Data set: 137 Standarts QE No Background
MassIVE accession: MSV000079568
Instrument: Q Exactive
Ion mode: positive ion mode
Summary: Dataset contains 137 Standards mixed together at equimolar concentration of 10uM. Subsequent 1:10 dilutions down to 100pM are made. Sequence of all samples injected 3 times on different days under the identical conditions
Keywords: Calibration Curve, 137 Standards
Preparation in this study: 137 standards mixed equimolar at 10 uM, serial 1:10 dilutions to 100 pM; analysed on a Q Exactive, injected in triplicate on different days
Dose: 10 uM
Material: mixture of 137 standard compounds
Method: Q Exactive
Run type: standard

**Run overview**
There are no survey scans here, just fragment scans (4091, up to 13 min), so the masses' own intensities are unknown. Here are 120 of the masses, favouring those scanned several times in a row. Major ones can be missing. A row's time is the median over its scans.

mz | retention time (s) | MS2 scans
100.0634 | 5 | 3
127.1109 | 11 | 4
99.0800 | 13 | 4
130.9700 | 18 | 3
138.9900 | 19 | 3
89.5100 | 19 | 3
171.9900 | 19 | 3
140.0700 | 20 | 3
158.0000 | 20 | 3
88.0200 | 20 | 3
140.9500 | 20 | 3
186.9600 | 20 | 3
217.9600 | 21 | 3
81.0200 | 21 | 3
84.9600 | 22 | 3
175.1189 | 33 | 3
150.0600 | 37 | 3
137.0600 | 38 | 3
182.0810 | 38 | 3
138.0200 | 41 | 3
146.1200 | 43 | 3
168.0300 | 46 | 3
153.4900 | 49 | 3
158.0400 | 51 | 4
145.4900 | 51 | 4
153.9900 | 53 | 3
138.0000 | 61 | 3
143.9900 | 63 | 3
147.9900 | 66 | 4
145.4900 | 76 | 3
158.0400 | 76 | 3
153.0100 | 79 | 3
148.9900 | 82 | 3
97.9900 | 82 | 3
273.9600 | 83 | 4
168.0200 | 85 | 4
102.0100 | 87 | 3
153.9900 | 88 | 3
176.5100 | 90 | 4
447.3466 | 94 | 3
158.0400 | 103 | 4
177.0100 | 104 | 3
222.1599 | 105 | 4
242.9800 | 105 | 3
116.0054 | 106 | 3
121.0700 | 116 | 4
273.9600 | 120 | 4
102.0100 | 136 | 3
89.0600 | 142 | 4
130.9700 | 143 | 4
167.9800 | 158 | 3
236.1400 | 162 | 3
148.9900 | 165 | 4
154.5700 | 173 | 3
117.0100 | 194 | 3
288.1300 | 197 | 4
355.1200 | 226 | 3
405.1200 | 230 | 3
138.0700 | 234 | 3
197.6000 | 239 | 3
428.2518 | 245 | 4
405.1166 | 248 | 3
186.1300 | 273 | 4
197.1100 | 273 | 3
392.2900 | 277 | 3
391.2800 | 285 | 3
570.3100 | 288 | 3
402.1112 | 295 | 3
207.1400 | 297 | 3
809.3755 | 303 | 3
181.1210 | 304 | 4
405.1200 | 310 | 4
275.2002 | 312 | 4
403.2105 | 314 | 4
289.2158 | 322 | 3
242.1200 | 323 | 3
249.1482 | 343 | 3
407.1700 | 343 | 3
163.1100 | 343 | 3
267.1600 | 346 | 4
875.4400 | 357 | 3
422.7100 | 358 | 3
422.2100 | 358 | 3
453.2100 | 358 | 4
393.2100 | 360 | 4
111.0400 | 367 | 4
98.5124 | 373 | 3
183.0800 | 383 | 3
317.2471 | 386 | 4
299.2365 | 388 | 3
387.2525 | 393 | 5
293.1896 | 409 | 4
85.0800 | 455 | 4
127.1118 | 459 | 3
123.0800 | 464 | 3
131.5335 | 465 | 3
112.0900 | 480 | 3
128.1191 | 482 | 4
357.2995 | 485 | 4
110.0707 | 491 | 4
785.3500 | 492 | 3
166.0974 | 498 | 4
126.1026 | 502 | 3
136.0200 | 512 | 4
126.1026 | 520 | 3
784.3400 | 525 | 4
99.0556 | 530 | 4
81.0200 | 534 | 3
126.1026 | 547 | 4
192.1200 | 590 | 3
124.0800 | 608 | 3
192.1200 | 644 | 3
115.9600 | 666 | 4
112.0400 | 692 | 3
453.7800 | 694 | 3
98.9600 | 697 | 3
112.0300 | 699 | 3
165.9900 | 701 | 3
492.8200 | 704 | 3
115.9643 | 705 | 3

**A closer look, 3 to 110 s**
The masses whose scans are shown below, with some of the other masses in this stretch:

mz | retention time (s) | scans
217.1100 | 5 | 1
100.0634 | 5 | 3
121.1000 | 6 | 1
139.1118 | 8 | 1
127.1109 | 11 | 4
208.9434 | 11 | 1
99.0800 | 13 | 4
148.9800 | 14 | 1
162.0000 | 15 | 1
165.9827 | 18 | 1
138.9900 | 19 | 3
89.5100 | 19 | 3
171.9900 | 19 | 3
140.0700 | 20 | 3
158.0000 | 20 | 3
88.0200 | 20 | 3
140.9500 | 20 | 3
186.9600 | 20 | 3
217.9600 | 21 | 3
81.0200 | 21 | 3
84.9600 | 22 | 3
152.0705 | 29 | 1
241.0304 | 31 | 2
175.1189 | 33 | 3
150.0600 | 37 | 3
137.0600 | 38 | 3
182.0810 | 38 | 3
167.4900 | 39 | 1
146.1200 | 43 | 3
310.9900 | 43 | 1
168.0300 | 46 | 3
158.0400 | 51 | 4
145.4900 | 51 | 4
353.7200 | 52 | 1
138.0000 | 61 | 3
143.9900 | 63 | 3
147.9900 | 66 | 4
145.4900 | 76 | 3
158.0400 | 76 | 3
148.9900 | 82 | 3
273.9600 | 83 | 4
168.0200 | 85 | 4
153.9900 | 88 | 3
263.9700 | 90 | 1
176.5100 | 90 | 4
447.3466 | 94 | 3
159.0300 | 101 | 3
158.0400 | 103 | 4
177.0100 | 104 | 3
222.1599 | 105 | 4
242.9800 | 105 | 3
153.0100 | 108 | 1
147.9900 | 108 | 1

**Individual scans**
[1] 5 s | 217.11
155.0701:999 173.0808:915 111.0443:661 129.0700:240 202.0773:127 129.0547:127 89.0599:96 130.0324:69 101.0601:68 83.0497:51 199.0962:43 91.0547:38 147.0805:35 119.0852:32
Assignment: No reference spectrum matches. No formula scored well. Fragments with one fitting formula: 83.0497 C5H7O+.

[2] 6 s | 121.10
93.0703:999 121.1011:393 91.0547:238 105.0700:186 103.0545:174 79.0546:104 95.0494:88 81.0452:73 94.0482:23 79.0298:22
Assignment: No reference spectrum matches. No formula scored well. Fragments with one fitting formula: 105.0700 C8H9+, 93.0703 C7H9+, 91.0547 C7H7+, 79.0546 C6H7+. Possible markers: 91.0547 (benzyl or tropylium).

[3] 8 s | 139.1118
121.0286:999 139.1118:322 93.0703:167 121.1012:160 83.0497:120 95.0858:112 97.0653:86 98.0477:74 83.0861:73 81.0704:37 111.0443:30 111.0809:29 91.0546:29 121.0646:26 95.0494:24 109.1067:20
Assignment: Level 2: 4S-Hydroxy-2E-nonenal | C9H16O2 | [M+H-H2O]+ | CCCCCC(O)C=CC=O. (Lipids and lipid-like molecules / Fatty Acyls).
Fragment ions:
  139.1118 C9H15O+ precursor
  121.1012 C9H13+ (H2O lost)
  111.0809 C7H11O+ (C2H4 lost)
  97.0653 C6H9O+ (C3H6 lost)
  95.0858 C7H11+ (C2H4O lost)
  95.0494 C6H7O+ (C3H8 lost)
  93.0703 C7H9+ (C2H6O lost)
  91.0546 C7H7+
  83.0861 C6H11+ (C3H4O lost)
  83.0497 C5H7O+ (C4H8 lost)
  81.0704 C6H9+ (C3H6O lost)

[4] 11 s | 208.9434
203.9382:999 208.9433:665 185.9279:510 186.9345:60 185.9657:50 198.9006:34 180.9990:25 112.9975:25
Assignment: Likely inorganic or metal-containing ion. (p = 0.80)

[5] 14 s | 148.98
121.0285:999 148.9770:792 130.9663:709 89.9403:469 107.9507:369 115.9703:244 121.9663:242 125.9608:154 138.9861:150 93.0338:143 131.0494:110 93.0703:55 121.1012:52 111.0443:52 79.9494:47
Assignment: Likely inorganic or metal-containing ion. (p = 0.80)

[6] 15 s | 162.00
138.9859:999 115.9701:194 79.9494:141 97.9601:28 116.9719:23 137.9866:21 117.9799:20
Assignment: Likely inorganic or metal-containing ion. (p = 0.80)

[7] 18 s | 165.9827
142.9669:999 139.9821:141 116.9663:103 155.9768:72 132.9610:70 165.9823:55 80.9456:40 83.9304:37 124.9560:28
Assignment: Likely inorganic or metal-containing ion. (p = 0.80)

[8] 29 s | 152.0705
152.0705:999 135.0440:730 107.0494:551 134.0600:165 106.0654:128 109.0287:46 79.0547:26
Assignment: [M+H-H2O]+, C8H11NO3, NCC(O)c1ccc(O)c(O)c1, Norepinephrine [level 2]. Class: Phenols.
Fragment ions:
  152.0705 C8H10NO2+ precursor
  135.0440 C8H7O2+ (NH3 lost)
  134.0600 C8H8NO+ (H2O lost)
  109.0287 C6H5O2+ (C2H5N lost)
  107.0494 C7H7O+ (CH3NO lost)
  106.0654 C7H8N+ (CH2O2 lost)
  79.0547 C6H7+ (C2H3NO2 lost)

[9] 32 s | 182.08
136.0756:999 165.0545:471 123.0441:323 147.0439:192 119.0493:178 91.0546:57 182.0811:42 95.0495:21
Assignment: [M+H]+ of Tyrosine (C9H11NO3); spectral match. NC(Cc1ccc(O)cc1)C(=O)O. Belongs to Carboxylic acids and derivatives.
Fragment ions:
  182.0811 C9H12NO3+ precursor
  165.0545 C9H9O3+ (NH3 lost)
  147.0439 C9H7O2+ (H2O + NH3 lost)
  136.0756 C8H10NO+ (CH2O2 lost)
  123.0441 C7H7O2+ (C2H5NO lost)
  119.0493 C8H7O+ (CH5NO2 lost)
  95.0495 C6H7O+ (C3H5NO2 lost)
  91.0546 C7H7+ (C2H5NO3 lost)

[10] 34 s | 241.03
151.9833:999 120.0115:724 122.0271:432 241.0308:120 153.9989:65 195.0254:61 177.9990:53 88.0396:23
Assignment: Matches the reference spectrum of Cystine. Formula C6H12N2O4S2, ion [M+H]+, structure NC(CSSCC(N)C(=O)O)C(=O)O. (Carboxylic acids and derivatives).
Fragment ions:
  241.0308 C6H13N2O4S2+ precursor
  195.0254 C5H11N2O2S2+ (CH2O2 lost)
  177.9990 C5H8NO2S2+ (CH5NO2 lost)
  153.9989 C3H8NO2S2+ (C3H5NO2 lost)
  151.9833 C3H6NO2S2+ (C3H7NO2 lost)
  122.0271 C3H8NO2S+
  120.0115 C3H6NO2S+
  88.0396 C3H6NO2+

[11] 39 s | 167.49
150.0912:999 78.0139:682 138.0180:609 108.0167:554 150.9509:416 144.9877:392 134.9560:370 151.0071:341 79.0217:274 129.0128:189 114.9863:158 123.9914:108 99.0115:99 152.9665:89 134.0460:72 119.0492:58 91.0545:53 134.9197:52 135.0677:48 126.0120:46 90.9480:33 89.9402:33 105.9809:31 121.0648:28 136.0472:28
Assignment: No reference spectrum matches. No formula scored well.

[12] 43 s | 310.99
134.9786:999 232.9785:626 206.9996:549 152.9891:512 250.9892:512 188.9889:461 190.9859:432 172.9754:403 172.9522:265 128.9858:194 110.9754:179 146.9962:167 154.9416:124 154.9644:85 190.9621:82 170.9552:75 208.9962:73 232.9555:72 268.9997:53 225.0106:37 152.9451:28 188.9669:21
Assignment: Likely inorganic or metal-containing ion. (p = 0.65)

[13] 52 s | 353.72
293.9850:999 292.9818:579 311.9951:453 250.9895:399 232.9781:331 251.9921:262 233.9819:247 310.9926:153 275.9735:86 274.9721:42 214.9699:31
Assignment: Likely inorganic or metal-containing ion. (p = 0.65)

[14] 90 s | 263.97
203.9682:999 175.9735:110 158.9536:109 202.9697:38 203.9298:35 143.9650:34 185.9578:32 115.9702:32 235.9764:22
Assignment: Likely inorganic or metal-containing ion. (p = 0.80)

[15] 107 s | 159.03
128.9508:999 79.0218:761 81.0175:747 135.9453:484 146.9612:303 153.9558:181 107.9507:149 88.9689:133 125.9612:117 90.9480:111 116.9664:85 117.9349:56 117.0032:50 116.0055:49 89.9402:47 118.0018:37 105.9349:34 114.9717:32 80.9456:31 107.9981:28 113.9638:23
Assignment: Likely inorganic or metal-containing ion. (p = 0.80)

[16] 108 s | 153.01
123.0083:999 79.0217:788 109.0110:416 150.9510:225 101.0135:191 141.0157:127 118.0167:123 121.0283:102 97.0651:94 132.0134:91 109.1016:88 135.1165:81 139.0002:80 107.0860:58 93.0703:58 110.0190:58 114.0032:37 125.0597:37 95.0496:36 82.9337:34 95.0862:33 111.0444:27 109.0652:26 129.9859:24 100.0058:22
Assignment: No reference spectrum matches. No formula scored well.

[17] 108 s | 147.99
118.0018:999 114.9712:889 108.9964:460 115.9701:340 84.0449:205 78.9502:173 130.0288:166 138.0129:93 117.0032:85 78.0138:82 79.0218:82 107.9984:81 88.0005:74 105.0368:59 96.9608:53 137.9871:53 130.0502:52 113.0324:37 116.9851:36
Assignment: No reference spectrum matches. No formula scored well.

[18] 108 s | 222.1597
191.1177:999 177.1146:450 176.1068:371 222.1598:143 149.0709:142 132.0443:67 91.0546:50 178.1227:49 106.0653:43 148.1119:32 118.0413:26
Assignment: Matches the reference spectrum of Procarbazine. Formula C12H19N3O, ion [M+H]+, structure CNNCc1ccc(C(=O)NC(C)C)cc1. Class: Benzenoids / Benzene and substituted derivatives.
Fragment ions:
  222.1598 C12H20N3O+ precursor
  191.1177 C11H15N2O+ (CH5N lost)
  178.1227 C11H16NO+ (CH4N2 lost)
  176.1068 C11H14NO+ (CH6N2 lost)
  149.0709 C8H9N2O+ (C4H11N lost)
  148.1119 C10H14N+ (C2H6N2O lost)
  106.0653 C7H8N+
  91.0546 C7H7+ benzyl/tropylium

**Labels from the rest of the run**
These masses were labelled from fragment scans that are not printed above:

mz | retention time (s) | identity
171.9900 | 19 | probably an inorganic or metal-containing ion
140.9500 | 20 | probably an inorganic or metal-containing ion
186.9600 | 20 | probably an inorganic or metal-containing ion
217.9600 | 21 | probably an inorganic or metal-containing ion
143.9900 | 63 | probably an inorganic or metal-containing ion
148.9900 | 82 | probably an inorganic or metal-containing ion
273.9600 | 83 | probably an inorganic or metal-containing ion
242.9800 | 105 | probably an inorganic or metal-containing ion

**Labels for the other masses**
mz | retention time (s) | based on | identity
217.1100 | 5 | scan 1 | unlabelled
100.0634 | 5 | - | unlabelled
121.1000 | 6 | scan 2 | unlabelled
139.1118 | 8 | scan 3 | putatively 4S-Hydroxy-2E-nonenal, C9H16O2 [M+H-H2O]+
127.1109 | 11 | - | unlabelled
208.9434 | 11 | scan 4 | probably an inorganic or metal-containing ion
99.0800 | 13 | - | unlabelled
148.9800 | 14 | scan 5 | probably an inorganic or metal-containing ion
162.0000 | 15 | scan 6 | probably an inorganic or metal-containing ion
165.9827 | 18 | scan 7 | probably an inorganic or metal-containing ion
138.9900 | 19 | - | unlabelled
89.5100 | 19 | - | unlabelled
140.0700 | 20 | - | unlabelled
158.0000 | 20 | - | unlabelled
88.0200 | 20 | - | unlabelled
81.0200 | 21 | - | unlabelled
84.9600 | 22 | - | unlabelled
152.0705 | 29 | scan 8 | putatively Norepinephrine, C8H11NO3 [M+H-H2O]+
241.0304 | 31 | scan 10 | putatively Cystine, C6H12N2O4S2 [M+H]+
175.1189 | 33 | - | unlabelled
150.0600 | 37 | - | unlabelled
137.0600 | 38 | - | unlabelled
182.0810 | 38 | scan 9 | putatively Tyrosine, C9H11NO3 [M+H]+
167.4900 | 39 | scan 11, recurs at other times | unlabelled (perhaps background, or a peak's tail)
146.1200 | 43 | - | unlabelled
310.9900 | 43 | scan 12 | probably an inorganic or metal-containing ion
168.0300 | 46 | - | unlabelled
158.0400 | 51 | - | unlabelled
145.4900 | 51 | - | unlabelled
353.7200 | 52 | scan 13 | probably an inorganic or metal-containing ion
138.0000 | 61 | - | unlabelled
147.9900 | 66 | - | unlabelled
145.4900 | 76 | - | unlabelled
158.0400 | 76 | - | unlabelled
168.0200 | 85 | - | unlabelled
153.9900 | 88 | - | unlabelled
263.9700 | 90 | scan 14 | probably an inorganic or metal-containing ion
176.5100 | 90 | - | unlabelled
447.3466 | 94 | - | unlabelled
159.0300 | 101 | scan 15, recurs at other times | probably an inorganic or metal-containing ion (perhaps background, or a peak's tail)
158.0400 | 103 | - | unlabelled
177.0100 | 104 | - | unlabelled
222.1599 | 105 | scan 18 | putatively Procarbazine, C12H19N3O [M+H]+
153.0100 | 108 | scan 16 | unlabelled
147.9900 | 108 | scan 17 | unlabelled